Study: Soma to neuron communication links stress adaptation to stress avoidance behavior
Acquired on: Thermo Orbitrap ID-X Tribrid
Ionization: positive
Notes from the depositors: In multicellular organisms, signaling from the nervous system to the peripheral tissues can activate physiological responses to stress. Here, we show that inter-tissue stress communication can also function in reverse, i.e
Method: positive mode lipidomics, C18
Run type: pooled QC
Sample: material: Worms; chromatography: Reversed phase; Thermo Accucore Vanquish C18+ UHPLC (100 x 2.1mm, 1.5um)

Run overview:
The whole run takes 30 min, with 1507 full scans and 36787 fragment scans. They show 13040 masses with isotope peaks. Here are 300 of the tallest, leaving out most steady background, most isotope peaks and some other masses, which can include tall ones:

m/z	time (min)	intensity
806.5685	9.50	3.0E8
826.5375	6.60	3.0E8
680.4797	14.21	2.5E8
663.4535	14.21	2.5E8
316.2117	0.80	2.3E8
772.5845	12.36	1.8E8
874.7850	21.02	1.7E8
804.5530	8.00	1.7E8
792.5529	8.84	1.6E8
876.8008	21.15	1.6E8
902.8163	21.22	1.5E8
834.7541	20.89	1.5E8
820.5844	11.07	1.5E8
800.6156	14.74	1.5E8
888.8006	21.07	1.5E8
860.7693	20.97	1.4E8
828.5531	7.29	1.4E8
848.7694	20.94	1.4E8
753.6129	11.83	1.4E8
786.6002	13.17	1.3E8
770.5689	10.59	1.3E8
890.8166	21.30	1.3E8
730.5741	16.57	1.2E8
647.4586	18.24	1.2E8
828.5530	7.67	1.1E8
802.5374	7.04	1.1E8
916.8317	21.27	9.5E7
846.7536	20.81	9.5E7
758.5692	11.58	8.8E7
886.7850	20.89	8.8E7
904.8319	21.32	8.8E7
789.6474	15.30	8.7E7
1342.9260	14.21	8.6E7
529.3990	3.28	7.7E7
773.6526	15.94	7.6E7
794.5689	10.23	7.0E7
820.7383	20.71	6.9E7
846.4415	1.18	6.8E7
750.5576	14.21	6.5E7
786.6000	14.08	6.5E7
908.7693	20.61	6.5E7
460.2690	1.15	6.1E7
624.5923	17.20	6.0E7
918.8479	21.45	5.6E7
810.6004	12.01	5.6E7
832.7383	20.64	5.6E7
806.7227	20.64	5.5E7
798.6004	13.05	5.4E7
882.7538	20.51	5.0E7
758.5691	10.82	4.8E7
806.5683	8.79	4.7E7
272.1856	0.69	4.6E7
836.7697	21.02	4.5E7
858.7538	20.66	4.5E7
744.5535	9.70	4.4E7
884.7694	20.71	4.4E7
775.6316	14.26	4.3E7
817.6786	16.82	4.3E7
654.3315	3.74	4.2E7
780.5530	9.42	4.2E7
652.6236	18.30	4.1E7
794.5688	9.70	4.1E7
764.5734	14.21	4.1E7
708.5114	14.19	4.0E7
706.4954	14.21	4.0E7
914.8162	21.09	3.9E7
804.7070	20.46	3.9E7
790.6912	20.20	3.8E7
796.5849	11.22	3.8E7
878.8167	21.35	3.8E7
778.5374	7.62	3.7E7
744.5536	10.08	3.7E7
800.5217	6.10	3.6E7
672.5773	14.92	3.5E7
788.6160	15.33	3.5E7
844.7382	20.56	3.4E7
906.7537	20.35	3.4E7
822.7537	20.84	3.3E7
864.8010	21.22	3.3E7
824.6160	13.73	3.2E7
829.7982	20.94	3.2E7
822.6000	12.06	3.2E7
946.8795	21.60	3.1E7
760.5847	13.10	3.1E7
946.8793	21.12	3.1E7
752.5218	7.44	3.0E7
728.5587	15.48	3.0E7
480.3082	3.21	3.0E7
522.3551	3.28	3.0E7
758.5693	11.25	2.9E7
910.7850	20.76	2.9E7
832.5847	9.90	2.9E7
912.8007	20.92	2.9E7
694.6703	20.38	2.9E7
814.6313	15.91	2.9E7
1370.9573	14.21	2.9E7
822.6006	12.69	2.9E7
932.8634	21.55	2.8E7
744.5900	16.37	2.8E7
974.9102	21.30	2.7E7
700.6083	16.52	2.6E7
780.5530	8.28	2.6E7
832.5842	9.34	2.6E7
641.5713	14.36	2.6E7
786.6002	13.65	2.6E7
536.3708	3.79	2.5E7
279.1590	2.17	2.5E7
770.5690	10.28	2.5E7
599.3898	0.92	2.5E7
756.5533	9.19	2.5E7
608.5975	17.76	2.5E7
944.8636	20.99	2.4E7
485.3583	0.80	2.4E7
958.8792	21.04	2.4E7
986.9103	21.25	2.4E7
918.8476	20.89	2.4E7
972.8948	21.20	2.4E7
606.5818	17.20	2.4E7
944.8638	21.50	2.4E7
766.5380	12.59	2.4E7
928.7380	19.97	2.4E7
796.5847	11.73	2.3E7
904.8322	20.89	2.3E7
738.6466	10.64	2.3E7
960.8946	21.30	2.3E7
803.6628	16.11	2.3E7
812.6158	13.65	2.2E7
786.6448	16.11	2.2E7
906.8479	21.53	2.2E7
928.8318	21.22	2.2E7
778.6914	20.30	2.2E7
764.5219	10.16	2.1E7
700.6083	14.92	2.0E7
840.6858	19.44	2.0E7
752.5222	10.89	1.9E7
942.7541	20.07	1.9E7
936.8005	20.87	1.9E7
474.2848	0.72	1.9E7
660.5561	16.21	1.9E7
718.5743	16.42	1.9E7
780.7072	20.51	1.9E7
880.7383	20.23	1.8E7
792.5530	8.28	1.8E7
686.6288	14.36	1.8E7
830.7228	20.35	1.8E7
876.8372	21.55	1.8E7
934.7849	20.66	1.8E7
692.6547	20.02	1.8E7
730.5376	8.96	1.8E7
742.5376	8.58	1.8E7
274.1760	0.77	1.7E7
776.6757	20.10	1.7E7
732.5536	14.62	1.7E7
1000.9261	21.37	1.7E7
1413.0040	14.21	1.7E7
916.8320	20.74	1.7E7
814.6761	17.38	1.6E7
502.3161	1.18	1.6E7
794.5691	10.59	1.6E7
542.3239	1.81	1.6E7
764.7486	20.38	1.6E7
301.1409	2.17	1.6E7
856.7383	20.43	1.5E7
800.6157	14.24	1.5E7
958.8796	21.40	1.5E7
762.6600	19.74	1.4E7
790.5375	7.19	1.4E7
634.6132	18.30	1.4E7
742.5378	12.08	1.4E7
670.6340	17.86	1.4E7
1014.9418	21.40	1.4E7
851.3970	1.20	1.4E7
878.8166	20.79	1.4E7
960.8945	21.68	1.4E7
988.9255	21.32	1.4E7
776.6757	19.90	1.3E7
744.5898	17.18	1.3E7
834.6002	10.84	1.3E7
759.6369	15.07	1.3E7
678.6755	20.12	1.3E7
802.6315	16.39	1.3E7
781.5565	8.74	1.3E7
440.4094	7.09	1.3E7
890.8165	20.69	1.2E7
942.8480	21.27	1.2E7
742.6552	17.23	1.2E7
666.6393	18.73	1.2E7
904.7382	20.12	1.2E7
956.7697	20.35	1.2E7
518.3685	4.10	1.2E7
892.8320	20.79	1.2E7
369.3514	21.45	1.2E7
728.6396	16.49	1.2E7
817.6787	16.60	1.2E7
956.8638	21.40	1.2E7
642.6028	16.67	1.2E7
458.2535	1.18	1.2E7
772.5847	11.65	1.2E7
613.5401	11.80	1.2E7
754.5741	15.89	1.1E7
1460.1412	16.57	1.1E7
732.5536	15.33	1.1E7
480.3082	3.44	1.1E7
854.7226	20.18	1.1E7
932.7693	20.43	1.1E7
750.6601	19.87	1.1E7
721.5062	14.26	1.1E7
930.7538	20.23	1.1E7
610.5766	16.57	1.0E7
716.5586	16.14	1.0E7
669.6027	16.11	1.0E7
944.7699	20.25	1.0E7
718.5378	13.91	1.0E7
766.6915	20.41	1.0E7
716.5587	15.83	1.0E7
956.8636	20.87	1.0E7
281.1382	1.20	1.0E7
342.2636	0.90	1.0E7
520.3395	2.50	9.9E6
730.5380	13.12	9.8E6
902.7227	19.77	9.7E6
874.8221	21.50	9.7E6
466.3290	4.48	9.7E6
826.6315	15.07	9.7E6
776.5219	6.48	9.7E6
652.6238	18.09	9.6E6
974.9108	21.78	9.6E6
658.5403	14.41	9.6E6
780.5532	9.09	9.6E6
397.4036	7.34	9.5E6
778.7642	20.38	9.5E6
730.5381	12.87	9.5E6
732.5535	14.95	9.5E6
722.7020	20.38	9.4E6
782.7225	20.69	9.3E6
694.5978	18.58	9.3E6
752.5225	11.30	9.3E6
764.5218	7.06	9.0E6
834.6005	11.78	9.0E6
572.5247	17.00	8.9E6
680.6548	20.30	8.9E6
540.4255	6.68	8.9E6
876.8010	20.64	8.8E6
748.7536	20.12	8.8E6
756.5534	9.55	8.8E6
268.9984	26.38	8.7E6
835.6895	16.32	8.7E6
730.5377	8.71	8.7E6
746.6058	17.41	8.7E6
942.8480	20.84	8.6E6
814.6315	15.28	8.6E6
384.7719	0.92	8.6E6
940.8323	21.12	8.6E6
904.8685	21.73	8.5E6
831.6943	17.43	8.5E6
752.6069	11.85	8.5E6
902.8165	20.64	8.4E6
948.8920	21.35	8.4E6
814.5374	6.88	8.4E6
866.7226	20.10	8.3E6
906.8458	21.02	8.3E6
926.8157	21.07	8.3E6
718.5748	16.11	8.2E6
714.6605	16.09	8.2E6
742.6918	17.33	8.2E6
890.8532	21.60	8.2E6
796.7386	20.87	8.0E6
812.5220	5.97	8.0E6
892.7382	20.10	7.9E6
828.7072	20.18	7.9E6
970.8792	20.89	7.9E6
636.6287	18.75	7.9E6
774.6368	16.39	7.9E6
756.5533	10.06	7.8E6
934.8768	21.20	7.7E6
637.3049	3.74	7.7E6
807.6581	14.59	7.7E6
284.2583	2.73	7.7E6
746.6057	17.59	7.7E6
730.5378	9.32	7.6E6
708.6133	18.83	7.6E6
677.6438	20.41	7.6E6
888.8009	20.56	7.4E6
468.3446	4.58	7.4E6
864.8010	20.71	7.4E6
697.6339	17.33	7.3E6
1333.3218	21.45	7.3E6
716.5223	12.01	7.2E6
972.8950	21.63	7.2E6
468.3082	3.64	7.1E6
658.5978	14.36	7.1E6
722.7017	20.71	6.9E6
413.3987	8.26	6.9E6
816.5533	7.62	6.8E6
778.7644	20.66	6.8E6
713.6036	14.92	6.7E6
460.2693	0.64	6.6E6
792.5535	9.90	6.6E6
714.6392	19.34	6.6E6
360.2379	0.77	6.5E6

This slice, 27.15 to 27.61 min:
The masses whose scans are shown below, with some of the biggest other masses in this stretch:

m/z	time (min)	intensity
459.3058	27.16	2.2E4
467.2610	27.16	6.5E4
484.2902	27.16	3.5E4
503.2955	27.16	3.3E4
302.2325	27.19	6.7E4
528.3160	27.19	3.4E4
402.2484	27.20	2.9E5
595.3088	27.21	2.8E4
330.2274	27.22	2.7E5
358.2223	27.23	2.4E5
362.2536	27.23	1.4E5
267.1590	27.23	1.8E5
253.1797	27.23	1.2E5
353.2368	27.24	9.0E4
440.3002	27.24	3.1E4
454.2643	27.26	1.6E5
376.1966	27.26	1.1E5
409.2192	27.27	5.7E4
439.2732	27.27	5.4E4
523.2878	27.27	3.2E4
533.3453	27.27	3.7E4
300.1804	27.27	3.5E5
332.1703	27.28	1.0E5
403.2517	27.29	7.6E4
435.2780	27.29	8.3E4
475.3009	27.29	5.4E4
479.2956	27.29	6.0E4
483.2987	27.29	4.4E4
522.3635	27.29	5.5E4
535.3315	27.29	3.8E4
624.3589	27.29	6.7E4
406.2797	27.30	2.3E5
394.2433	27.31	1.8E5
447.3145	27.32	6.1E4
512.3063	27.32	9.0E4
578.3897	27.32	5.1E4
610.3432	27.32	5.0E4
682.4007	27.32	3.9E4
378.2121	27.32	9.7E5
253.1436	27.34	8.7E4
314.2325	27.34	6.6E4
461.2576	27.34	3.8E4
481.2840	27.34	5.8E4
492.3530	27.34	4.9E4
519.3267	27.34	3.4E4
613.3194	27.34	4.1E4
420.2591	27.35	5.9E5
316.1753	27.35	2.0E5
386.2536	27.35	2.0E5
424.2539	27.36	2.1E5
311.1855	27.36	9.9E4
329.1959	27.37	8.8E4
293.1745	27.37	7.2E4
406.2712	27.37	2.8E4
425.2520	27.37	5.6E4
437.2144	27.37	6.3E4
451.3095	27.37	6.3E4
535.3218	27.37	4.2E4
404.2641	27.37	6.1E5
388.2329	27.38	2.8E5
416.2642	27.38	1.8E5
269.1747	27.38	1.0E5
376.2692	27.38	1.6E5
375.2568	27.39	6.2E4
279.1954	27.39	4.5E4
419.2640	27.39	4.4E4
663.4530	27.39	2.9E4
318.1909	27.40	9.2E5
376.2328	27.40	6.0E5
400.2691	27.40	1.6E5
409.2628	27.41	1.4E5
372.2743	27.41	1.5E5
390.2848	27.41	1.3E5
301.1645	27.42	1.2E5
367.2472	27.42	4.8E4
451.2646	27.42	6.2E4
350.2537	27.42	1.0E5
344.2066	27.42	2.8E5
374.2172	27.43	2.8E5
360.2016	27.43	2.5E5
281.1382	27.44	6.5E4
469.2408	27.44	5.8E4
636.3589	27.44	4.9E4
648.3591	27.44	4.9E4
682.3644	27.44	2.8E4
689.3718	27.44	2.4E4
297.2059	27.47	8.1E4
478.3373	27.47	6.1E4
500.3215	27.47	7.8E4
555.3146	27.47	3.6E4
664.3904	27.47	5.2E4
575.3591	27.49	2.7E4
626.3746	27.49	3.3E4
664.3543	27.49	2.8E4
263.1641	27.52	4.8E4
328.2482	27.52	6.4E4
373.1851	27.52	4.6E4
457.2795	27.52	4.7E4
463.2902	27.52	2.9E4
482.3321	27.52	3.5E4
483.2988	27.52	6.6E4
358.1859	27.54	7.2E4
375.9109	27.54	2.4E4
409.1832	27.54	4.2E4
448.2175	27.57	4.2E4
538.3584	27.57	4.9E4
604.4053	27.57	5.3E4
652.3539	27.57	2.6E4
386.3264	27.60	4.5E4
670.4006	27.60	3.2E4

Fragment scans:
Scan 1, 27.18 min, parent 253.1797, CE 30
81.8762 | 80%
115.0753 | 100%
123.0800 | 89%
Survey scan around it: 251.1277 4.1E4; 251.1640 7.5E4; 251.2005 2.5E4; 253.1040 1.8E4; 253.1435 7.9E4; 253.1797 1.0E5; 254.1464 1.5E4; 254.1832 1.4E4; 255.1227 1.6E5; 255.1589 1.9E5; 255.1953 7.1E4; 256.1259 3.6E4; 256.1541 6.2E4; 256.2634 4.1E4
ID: Ion formula C15H25O3+; adduct and structure open. Confidence 0.97.
Assigned peaks:
123.0800 C8H11O+
115.0753 C6H11O2+

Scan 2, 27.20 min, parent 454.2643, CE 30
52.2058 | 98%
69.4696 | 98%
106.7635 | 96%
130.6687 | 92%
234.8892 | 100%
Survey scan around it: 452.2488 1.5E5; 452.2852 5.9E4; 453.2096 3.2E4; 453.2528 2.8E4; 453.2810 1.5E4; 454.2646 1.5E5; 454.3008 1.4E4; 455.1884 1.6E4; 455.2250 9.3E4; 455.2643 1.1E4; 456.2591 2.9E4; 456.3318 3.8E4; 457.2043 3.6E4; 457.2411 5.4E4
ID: Best ion formula, uncertain: C20H40NO10+. Another ion of the same compound would help confirm this. Some main peaks are unassigned, so the spectrum may be mixed.

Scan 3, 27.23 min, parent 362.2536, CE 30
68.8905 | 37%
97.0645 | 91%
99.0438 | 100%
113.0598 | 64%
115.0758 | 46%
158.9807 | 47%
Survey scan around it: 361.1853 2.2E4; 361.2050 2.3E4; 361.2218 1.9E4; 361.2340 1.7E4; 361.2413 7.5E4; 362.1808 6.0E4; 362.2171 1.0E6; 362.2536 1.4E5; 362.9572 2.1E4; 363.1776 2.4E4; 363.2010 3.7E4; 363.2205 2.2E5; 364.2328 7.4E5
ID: Ion formula C18H36NO6+; adduct and structure open. Confidence 0.93.
Assigned peaks:
115.0758 C6H11O2+
113.0598 C6H9O2+
99.0438 C5H7O2+
97.0645 C6H9O+

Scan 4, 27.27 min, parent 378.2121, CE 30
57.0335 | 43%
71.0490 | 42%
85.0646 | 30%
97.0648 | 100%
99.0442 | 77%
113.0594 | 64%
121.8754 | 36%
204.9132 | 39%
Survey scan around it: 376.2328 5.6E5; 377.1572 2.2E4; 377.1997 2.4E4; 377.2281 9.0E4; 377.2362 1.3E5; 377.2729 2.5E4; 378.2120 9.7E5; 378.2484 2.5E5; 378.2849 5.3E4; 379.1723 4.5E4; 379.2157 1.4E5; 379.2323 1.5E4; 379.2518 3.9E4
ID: Likely formula C17H28O8 ([M+NH4]+, ion C17H32NO8+). Confidence 0.86.
Assigned peaks:
113.0594 C6H9O2+
99.0442 C5H7O2+
97.0648 C6H9O+
85.0646 C5H9O+
71.0490 C4H7O+
57.0335 C3H5O+
Candidates for C17H28O8 [M+NH4]+, with the chance of each:
C(OCC(COCC1CO1)(COCC1CO1)COCC1CO1)C1CO1, p=19%
CCC(=O)OCC(COC(=O)CC)(COC(=O)CC)COC(=O)CC, p=5%
none of these, p=76%

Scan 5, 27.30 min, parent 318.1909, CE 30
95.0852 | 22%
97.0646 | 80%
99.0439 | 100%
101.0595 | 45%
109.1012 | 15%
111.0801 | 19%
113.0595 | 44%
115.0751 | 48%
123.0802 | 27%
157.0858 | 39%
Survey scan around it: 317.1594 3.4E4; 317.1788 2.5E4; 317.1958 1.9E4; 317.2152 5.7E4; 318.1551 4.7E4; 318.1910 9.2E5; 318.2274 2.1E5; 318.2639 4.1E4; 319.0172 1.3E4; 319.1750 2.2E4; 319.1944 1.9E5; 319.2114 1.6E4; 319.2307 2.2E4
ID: Ion formula C15H28NO6+; adduct and structure open. Confidence 0.94.
Assigned peaks:
157.0858 C8H13O3+
123.0802 C8H11O+
115.0751 C6H11O2+
113.0595 C6H9O2+
111.0801 C7H11O+
109.1012 C8H13+
101.0595 C5H9O2+
99.0439 C5H7O2+
97.0646 C6H9O+
95.0852 C7H11+

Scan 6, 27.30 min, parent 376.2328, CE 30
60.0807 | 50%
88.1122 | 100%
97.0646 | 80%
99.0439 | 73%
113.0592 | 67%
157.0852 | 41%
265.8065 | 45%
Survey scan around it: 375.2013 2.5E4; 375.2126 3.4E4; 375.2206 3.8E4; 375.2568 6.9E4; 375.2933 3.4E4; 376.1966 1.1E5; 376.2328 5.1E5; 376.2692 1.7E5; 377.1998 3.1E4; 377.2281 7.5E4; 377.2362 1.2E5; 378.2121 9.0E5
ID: Best ion formula, uncertain: C18H34NO7+. Confidence 0.67.
Assigned peaks:
157.0852 C8H13O3+
113.0592 C6H9O2+
99.0439 C5H7O2+
97.0646 C6H9O+
88.1122 C5H14N+
60.0807 C3H10N+

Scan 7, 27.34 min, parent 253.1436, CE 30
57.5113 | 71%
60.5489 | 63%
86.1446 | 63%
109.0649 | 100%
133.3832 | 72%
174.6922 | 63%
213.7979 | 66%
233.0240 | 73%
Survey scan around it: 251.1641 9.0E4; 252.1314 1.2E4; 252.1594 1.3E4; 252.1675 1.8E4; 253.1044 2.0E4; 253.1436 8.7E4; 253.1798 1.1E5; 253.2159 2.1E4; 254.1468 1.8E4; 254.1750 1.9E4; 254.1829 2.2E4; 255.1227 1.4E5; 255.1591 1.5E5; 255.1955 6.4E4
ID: Best ion formula, uncertain: C14H21O4+. This scan alone may not settle the call. Some main peaks are unassigned, so the spectrum may be mixed. The spectrum may be mixed.

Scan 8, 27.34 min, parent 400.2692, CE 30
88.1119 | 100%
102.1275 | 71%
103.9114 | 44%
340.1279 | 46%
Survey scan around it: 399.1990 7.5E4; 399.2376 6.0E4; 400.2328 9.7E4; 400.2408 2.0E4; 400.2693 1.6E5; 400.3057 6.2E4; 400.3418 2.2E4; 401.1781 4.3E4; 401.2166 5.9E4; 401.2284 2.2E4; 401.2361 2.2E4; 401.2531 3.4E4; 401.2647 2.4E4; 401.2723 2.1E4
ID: Best ion formula, uncertain: C21H38NO6+. This scan alone may not settle the call. Confidence 0.81. The spectrum may be mixed.
Assigned peaks:
102.1275 C6H16N+
88.1119 C5H14N+

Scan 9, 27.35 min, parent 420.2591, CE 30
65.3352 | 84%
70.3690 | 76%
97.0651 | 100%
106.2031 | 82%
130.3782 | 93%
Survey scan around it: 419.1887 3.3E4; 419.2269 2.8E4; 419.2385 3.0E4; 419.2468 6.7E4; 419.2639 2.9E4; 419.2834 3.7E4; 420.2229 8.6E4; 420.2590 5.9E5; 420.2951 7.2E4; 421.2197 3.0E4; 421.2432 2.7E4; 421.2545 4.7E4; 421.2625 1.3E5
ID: Best ion formula, uncertain: C20H38NO8+. This scan alone may not settle the call. Some main peaks are unassigned, so the spectrum may be mixed.

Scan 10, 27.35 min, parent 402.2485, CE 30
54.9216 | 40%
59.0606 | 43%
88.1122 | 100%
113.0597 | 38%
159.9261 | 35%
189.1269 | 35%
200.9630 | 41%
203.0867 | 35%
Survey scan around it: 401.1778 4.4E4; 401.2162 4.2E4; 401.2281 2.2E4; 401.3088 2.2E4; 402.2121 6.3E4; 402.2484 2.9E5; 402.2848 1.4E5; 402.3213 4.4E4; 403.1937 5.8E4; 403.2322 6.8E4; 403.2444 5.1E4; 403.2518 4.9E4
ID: Best ion formula, uncertain: C20H36NO7+. Another ion of the same compound would help confirm this.

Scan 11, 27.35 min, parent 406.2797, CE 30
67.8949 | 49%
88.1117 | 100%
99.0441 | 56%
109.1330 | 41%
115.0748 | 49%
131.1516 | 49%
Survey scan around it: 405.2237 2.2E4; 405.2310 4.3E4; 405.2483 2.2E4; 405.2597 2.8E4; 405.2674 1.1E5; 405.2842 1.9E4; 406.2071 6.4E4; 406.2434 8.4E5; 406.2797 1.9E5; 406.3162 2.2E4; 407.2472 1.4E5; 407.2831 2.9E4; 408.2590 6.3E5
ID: Best ion formula, uncertain: C20H40NO7+. This scan alone may not settle the call. Confidence 0.88. The spectrum may be mixed.
Assigned peaks:
115.0748 C6H11O2+
99.0441 C5H7O2+
88.1117 C5H14N+

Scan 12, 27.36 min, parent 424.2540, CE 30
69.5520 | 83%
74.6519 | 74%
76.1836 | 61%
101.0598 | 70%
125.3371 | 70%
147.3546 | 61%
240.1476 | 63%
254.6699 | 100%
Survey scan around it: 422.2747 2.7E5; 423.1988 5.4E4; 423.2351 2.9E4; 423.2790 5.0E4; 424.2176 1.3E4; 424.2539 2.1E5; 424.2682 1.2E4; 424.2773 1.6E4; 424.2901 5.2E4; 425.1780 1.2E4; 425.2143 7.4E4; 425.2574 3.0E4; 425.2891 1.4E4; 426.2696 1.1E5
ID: Best ion formula, uncertain: C19H38NO9+. Another ion of the same compound would help confirm this. Some main peaks are unassigned, so the spectrum may be mixed.

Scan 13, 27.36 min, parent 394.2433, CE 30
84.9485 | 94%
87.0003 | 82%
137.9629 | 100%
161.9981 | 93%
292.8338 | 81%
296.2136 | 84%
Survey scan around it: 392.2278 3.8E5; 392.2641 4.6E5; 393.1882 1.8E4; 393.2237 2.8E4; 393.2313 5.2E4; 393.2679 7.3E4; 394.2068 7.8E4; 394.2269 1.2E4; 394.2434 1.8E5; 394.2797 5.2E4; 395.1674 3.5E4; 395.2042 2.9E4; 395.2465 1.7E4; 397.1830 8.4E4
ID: Best ion formula, uncertain: C18H36NO8+. Another ion of the same compound would help confirm this. Some main peaks are unassigned, so the spectrum may be mixed.

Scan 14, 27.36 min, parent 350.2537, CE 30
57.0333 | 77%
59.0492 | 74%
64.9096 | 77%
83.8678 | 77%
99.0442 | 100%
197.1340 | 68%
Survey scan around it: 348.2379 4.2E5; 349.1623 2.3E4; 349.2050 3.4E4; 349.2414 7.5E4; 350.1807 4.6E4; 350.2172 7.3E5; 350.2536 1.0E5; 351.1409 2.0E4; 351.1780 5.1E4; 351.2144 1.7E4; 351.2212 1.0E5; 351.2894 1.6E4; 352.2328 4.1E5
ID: Best ion formula, uncertain: C17H36NO6+. This scan alone may not settle the call. Confidence 0.77. The spectrum may be mixed.
Assigned peaks:
99.0442 C5H7O2+
59.0492 C3H7O+
57.0333 C3H5O+

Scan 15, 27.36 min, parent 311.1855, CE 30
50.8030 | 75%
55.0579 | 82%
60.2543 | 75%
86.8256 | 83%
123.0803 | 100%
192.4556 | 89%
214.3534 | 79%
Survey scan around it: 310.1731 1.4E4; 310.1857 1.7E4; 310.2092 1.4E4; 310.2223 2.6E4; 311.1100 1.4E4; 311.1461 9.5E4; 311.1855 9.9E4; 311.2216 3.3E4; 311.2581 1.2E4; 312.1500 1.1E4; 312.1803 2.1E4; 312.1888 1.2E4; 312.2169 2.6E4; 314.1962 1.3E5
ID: Best ion formula, uncertain: C17H27O5+. Another ion of the same compound would help confirm this. Some main peaks are unassigned, so the spectrum may be mixed. The spectrum may be mixed.

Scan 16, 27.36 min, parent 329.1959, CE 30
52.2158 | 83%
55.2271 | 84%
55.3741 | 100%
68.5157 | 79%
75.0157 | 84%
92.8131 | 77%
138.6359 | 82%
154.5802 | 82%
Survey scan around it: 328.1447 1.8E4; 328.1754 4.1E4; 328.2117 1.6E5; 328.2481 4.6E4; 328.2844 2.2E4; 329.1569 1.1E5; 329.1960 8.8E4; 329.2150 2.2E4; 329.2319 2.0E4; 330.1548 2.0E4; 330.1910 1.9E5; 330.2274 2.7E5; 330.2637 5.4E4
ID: Best ion formula, uncertain: C17H29O6+. Another ion of the same compound would help confirm this. Some main peaks are unassigned, so the spectrum may be mixed. The spectrum may be mixed.

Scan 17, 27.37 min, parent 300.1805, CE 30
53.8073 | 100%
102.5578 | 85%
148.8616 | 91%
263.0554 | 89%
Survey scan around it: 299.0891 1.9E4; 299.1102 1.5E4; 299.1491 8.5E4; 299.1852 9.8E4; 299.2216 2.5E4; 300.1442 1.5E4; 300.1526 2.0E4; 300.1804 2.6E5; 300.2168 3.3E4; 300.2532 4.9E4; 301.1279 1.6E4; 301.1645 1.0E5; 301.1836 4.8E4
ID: Best ion formula, uncertain: C15H26NO5+. This scan alone may not settle the call. Some main peaks are unassigned, so the spectrum may be mixed.

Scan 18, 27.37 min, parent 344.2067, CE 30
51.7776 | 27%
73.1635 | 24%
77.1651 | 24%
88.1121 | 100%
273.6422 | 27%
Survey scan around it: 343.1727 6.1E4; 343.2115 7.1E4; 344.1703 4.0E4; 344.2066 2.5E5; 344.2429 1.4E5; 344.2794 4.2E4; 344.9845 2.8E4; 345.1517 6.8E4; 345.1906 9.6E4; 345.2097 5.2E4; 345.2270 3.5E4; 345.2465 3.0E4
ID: Best ion formula, uncertain: C17H30NO6+. This scan alone may not settle the call. Some main peaks are unassigned, so the spectrum may be mixed. The spectrum may be mixed.

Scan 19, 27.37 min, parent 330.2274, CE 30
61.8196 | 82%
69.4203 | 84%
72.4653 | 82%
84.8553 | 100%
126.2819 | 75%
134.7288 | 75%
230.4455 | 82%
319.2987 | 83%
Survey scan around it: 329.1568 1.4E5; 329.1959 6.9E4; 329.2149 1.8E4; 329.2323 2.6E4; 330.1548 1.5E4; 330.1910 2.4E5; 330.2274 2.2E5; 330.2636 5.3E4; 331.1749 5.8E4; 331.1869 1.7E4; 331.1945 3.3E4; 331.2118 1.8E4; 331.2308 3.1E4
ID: Ion formula C17H32NO5+; adduct and structure open. This scan alone may not settle the call. Some main peaks are unassigned, so the spectrum may be mixed. The spectrum may be mixed.

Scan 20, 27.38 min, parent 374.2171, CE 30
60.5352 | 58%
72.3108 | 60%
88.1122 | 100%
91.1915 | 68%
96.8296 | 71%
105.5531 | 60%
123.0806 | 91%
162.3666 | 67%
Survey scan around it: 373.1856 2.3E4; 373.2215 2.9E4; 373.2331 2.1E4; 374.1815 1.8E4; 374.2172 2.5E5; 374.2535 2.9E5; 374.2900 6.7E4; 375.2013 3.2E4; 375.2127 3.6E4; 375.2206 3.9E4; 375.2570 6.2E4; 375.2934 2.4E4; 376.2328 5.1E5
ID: Best ion formula, uncertain: C18H32NO7+. This scan alone may not settle the call. Some main peaks are unassigned, so the spectrum may be mixed. The spectrum may be mixed.

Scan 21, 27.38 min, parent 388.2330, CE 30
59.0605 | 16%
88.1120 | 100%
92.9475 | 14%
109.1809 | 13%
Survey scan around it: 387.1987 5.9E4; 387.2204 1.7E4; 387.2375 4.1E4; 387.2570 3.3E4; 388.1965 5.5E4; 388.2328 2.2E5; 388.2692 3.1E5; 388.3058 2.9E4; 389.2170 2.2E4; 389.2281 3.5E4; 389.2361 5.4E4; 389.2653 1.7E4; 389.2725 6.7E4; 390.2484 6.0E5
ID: Best ion formula, uncertain: C19H34NO7+. This scan alone may not settle the call. Confidence 0.87. The spectrum may be mixed.
Assigned peaks:
88.1120 C5H14N+

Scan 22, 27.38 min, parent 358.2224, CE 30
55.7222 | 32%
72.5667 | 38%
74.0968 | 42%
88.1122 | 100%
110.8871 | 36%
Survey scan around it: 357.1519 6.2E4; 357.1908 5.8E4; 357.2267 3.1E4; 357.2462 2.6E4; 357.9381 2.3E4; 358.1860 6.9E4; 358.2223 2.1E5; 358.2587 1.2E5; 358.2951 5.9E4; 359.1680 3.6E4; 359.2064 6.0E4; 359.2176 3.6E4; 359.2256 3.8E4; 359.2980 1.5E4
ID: Best ion formula, uncertain: C18H32NO6+. Confidence 0.85. The spectrum may be mixed.
Assigned peaks:
88.1122 C5H14N+
74.0968 C4H12N+

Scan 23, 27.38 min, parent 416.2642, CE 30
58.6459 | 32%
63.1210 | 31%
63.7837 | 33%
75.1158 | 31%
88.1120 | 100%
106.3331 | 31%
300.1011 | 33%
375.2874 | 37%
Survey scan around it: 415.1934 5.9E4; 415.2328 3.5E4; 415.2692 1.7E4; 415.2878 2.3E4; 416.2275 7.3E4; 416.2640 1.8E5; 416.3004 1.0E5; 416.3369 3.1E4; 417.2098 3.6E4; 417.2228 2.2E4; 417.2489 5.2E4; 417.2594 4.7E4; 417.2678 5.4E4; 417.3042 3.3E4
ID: Best ion formula, uncertain: C21H38NO7+. This scan alone may not settle the call. Some main peaks are unassigned, so the spectrum may be mixed. The spectrum may be mixed.

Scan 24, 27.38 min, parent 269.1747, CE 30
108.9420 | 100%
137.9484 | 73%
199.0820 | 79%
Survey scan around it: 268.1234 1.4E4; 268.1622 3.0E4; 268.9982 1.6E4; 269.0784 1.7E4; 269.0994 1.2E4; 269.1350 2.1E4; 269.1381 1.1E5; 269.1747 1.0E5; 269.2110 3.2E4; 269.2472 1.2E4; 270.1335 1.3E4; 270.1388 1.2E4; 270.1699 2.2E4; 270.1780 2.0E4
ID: Best ion formula, uncertain: C15H25O4+. Another ion of the same compound would help confirm this. Some main peaks are unassigned, so the spectrum may be mixed. The spectrum may be mixed.

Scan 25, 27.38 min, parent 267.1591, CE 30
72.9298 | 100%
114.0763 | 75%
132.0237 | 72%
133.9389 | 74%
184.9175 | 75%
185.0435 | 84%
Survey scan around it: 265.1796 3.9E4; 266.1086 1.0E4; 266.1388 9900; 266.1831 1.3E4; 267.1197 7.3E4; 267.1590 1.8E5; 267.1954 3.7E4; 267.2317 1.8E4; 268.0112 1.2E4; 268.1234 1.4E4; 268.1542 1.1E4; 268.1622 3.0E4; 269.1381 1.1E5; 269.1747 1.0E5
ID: Ion formula C15H23O4+; adduct and structure open. This scan alone may not settle the call. Some main peaks are unassigned, so the spectrum may be mixed.

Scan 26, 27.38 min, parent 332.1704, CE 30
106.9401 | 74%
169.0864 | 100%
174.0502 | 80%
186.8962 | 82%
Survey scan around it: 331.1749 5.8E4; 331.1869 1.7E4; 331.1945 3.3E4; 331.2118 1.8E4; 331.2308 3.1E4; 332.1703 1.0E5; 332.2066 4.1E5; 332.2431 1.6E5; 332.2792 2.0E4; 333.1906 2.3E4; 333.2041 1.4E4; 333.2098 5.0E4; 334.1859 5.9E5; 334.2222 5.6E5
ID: Best ion formula, uncertain: C15H26NO7+. This scan alone may not settle the call. Some main peaks are unassigned, so the spectrum may be mixed. The spectrum may be mixed.

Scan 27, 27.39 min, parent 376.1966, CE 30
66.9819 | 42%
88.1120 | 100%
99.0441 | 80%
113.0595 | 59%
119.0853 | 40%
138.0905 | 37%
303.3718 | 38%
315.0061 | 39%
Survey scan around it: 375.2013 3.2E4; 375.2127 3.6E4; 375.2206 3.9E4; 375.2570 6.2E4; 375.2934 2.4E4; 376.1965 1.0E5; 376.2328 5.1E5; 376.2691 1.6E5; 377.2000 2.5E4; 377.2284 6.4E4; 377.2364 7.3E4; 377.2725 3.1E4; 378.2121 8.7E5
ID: Best ion formula, uncertain: C17H30NO8+. This scan alone may not settle the call. Confidence 0.84. The spectrum may be mixed.
Assigned peaks:
119.0853 C9H11+
113.0595 C6H9O2+
99.0441 C5H7O2+

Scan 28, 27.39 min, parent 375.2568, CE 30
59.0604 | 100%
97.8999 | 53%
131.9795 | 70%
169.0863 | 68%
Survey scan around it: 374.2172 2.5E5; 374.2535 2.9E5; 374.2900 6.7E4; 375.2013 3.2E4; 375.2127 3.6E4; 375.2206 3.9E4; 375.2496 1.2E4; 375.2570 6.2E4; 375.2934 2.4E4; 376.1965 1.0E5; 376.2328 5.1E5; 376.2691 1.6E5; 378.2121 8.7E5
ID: Best ion formula, uncertain: C19H36NO6+. What was isolated is the M+1 isotope of that ion. The spectrum may be mixed.

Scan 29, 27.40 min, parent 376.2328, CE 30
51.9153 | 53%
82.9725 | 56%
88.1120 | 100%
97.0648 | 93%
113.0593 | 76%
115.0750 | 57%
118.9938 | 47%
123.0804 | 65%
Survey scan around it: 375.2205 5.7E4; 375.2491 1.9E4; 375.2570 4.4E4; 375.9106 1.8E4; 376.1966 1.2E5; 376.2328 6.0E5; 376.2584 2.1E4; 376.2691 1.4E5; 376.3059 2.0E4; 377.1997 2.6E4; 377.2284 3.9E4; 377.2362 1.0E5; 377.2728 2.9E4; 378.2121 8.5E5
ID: Best ion formula, uncertain: C18H34NO7+. Confidence 0.69.
Assigned peaks:
123.0804 C8H11O+
115.0750 C6H11O2+
113.0593 C6H9O2+
97.0648 C6H9O+
88.1120 C5H14N+

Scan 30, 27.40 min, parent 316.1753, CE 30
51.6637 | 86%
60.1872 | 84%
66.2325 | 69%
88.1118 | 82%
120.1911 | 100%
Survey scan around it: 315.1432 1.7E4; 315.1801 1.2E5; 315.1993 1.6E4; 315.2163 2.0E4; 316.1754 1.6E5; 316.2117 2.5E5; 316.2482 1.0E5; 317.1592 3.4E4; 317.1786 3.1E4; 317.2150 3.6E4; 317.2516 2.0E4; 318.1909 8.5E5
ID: Best ion formula, uncertain: C15H26NO6+. This scan alone may not settle the call. Some main peaks are unassigned, so the spectrum may be mixed. The spectrum may be mixed.

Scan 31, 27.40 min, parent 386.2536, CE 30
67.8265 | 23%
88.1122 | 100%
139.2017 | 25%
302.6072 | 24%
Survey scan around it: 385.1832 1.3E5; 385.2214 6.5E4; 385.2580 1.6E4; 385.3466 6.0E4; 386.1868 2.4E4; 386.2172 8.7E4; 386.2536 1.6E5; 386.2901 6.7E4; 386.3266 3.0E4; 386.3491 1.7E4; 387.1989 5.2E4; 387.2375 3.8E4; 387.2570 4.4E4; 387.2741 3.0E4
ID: Best ion formula, uncertain: C20H36NO6+. This scan alone may not settle the call. Confidence 0.88. The spectrum may be mixed.
Assigned peaks:
88.1122 C5H14N+

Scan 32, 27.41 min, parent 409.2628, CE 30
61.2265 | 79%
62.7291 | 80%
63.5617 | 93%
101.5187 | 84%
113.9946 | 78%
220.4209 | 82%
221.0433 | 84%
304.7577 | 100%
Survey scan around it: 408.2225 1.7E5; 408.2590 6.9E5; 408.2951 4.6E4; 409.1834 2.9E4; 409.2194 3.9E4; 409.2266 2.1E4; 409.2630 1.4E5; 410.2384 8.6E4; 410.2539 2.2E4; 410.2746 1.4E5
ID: Ion formula C19H38NO8+; adduct and structure open. What was isolated is the M+1 isotope of that ion.

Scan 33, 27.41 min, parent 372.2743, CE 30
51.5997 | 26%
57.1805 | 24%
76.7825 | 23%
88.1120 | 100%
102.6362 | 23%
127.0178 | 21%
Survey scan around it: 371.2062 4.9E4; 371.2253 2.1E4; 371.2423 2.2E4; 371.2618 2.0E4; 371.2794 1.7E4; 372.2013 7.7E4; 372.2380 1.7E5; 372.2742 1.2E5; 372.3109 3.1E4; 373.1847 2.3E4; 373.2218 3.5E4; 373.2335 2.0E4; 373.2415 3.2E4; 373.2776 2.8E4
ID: Ion formula C20H38NO5+; adduct and structure open. This scan alone may not settle the call. Confidence 0.91. The spectrum may be mixed.
Assigned peaks:
88.1120 C5H14N+

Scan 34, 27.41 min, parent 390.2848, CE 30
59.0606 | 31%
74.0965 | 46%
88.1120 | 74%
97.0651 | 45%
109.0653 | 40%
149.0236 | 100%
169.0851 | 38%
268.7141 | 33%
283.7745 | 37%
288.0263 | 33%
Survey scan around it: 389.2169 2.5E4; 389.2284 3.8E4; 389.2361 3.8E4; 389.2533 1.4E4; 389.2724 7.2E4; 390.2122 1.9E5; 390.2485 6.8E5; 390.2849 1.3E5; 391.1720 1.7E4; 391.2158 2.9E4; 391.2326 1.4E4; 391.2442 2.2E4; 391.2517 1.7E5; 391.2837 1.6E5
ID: Best ion formula, uncertain: C20H40NO6+. This scan alone may not settle the call. Confidence 0.88. The spectrum may be mixed.
Assigned peaks:
169.0851 C9H13O3+
149.0236 C8H5O3+
109.0653 C7H9O+
97.0651 C6H9O+
88.1120 C5H14N+
74.0965 C4H12N+

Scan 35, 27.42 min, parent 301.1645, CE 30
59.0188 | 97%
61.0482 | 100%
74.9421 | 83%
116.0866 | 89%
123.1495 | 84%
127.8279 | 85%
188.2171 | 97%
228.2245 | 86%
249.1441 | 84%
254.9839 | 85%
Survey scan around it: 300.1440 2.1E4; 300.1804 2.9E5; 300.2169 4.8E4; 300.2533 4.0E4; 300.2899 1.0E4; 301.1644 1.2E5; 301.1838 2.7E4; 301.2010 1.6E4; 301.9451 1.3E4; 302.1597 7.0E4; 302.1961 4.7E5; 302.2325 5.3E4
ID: Best ion formula, uncertain: C15H25O6+. This scan alone may not settle the call. Some main peaks are unassigned, so the spectrum may be mixed.

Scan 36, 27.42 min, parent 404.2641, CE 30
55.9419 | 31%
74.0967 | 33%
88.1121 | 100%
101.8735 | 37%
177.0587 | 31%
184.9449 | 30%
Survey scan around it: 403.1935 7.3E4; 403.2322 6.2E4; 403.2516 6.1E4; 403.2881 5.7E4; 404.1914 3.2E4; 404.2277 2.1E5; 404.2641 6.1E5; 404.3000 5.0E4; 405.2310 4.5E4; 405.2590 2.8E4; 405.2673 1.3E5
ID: Best ion formula, uncertain: C20H38NO7+. This scan alone may not settle the call. Confidence 0.85.
Assigned peaks:
88.1121 C5H14N+
74.0967 C4H12N+

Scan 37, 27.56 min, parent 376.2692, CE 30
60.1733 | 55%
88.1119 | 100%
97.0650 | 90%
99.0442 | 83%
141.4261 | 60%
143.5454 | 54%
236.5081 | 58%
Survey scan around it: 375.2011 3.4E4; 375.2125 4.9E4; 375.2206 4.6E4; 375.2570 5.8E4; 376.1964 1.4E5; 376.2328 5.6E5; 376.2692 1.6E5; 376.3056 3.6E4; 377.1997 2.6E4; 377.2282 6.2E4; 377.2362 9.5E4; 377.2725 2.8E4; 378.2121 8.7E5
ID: Ion formula C19H38NO6+; adduct and structure open. This scan alone may not settle the call. Confidence 0.90. The spectrum may be mixed.
Assigned peaks:
99.0442 C5H7O2+
97.0650 C6H9O+
88.1119 C5H14N+

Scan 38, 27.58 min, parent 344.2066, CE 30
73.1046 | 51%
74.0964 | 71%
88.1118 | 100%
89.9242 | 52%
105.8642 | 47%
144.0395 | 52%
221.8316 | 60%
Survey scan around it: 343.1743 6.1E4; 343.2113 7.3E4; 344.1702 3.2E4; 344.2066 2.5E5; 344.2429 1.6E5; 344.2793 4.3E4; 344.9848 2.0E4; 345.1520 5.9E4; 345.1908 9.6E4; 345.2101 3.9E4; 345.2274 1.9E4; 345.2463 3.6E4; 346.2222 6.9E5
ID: Best ion formula, uncertain: C17H30NO6+. This scan alone may not settle the call. Some main peaks are unassigned, so the spectrum may be mixed. The spectrum may be mixed.

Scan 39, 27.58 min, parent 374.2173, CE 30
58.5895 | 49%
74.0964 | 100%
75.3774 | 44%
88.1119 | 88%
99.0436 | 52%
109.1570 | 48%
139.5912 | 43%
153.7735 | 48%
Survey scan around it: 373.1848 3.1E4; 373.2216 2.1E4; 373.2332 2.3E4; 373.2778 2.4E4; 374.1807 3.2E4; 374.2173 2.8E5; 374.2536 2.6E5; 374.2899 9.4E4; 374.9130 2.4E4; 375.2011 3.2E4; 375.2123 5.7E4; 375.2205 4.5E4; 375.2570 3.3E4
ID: Best ion formula, uncertain: C18H32NO7+. This scan alone may not settle the call. Confidence 0.88. The spectrum may be mixed.
Assigned peaks:
99.0436 C5H7O2+
88.1119 C5H14N+
74.0964 C4H12N+

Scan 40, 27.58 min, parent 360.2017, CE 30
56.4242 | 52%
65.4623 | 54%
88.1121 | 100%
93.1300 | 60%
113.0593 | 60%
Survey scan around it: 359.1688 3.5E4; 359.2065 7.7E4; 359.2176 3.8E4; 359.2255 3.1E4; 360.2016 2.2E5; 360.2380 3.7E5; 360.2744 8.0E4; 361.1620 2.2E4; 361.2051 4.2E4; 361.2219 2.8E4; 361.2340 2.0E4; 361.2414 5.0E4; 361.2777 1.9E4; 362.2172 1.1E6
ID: Best ion formula, uncertain: C17H30NO7+. This scan alone may not settle the call. Some main peaks are unassigned, so the spectrum may be mixed. The spectrum may be mixed.

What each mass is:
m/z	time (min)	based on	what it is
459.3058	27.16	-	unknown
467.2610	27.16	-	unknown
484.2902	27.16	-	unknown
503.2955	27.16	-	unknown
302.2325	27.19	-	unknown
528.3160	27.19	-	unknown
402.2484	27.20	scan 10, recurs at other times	tentatively C20H36NO7+ (perhaps background, or a peak's tail)
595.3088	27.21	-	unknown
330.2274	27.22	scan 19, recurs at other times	probably C17H32NO5+ (the spectrum may be mixed) (perhaps background, or a peak's tail)
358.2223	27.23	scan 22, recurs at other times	tentatively C18H32NO6+ (the spectrum may be mixed) (perhaps background, or a peak's tail)
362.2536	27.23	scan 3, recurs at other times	C18H36NO6+ (perhaps background, or a peak's tail)
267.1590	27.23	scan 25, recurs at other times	probably C15H23O4+ (the spectrum may be mixed) (perhaps background, or a peak's tail)
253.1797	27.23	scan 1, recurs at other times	C15H25O3+ (perhaps background, or a peak's tail)
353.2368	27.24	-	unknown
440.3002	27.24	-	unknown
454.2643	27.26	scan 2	tentatively C20H40NO10+ (the spectrum may be mixed)
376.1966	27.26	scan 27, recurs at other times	tentatively C17H30NO8+ (the spectrum may be mixed) (perhaps background, or a peak's tail)
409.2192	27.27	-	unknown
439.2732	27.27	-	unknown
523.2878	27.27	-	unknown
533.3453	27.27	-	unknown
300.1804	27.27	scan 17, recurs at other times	tentatively C15H26NO5+ (the spectrum may be mixed) (perhaps background, or a peak's tail)
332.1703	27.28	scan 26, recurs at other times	tentatively C15H26NO7+ (the spectrum may be mixed) (perhaps background, or a peak's tail)
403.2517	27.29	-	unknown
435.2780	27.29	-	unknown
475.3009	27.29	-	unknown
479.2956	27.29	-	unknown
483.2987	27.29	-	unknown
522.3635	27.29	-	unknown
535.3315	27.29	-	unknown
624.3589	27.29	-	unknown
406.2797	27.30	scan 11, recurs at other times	tentatively C20H40NO7+ (the spectrum may be mixed) (perhaps background, or a peak's tail)
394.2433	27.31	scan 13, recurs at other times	tentatively C18H36NO8+ (the spectrum may be mixed) (perhaps background, or a peak's tail)
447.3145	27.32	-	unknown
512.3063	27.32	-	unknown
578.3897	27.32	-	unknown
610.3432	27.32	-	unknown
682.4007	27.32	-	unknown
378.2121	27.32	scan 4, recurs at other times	probably C17H28O8 [M+NH4]+ (perhaps background, or a peak's tail)
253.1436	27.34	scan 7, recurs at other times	tentatively C14H21O4+ (the spectrum may be mixed) (perhaps background, or a peak's tail)
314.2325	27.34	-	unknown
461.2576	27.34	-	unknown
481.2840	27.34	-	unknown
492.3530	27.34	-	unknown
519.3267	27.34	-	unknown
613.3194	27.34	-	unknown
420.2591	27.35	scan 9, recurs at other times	tentatively C20H38NO8+ (the spectrum may be mixed) (perhaps background, or a peak's tail)
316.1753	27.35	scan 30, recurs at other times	tentatively C15H26NO6+ (the spectrum may be mixed) (perhaps background, or a peak's tail)
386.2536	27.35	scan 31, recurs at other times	tentatively C20H36NO6+ (the spectrum may be mixed) (perhaps background, or a peak's tail)
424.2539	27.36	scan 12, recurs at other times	tentatively C19H38NO9+ (the spectrum may be mixed) (perhaps background, or a peak's tail)
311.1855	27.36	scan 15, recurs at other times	tentatively C17H27O5+ (the spectrum may be mixed) (perhaps background, or a peak's tail)
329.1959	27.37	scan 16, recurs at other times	tentatively C17H29O6+ (the spectrum may be mixed) (perhaps background, or a peak's tail)
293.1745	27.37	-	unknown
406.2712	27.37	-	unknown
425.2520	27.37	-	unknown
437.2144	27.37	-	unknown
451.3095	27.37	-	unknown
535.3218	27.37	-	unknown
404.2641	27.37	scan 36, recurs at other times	tentatively C20H38NO7+ (perhaps background, or a peak's tail)
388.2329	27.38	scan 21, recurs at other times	tentatively C19H34NO7+ (the spectrum may be mixed) (perhaps background, or a peak's tail)
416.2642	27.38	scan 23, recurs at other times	tentatively C21H38NO7+ (the spectrum may be mixed) (perhaps background, or a peak's tail)
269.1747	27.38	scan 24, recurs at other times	tentatively C15H25O4+ (the spectrum may be mixed) (perhaps background, or a peak's tail)
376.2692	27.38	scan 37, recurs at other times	probably C19H38NO6+ (the spectrum may be mixed) (perhaps background, or a peak's tail)
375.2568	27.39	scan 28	perhaps an isotope peak of C19H36NO6+
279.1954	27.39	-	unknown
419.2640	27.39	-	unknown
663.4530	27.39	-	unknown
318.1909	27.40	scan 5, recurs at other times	C15H28NO6+ (perhaps background, or a peak's tail)
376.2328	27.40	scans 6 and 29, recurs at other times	tentatively C18H34NO7+ (perhaps background, or a peak's tail)
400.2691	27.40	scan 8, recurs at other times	tentatively C21H38NO6+ (the spectrum may be mixed) (perhaps background, or a peak's tail)
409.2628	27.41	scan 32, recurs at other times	perhaps an isotope peak of C19H38NO8+ (perhaps background, or a peak's tail)
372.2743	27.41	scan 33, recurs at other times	probably C20H38NO5+ (the spectrum may be mixed) (perhaps background, or a peak's tail)
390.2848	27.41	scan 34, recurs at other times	tentatively C20H40NO6+ (the spectrum may be mixed) (perhaps background, or a peak's tail)
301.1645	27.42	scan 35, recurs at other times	tentatively C15H25O6+ (the spectrum may be mixed) (perhaps background, or a peak's tail)
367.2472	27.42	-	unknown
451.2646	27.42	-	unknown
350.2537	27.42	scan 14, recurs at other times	tentatively C17H36NO6+ (the spectrum may be mixed) (perhaps background, or a peak's tail)
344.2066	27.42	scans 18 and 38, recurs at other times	tentatively C17H30NO6+ (the spectrum may be mixed) (perhaps background, or a peak's tail)
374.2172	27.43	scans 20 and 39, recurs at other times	tentatively C18H32NO7+ (the spectrum may be mixed) (perhaps background, or a peak's tail)
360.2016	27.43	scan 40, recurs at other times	tentatively C17H30NO7+ (the spectrum may be mixed) (perhaps background, or a peak's tail)
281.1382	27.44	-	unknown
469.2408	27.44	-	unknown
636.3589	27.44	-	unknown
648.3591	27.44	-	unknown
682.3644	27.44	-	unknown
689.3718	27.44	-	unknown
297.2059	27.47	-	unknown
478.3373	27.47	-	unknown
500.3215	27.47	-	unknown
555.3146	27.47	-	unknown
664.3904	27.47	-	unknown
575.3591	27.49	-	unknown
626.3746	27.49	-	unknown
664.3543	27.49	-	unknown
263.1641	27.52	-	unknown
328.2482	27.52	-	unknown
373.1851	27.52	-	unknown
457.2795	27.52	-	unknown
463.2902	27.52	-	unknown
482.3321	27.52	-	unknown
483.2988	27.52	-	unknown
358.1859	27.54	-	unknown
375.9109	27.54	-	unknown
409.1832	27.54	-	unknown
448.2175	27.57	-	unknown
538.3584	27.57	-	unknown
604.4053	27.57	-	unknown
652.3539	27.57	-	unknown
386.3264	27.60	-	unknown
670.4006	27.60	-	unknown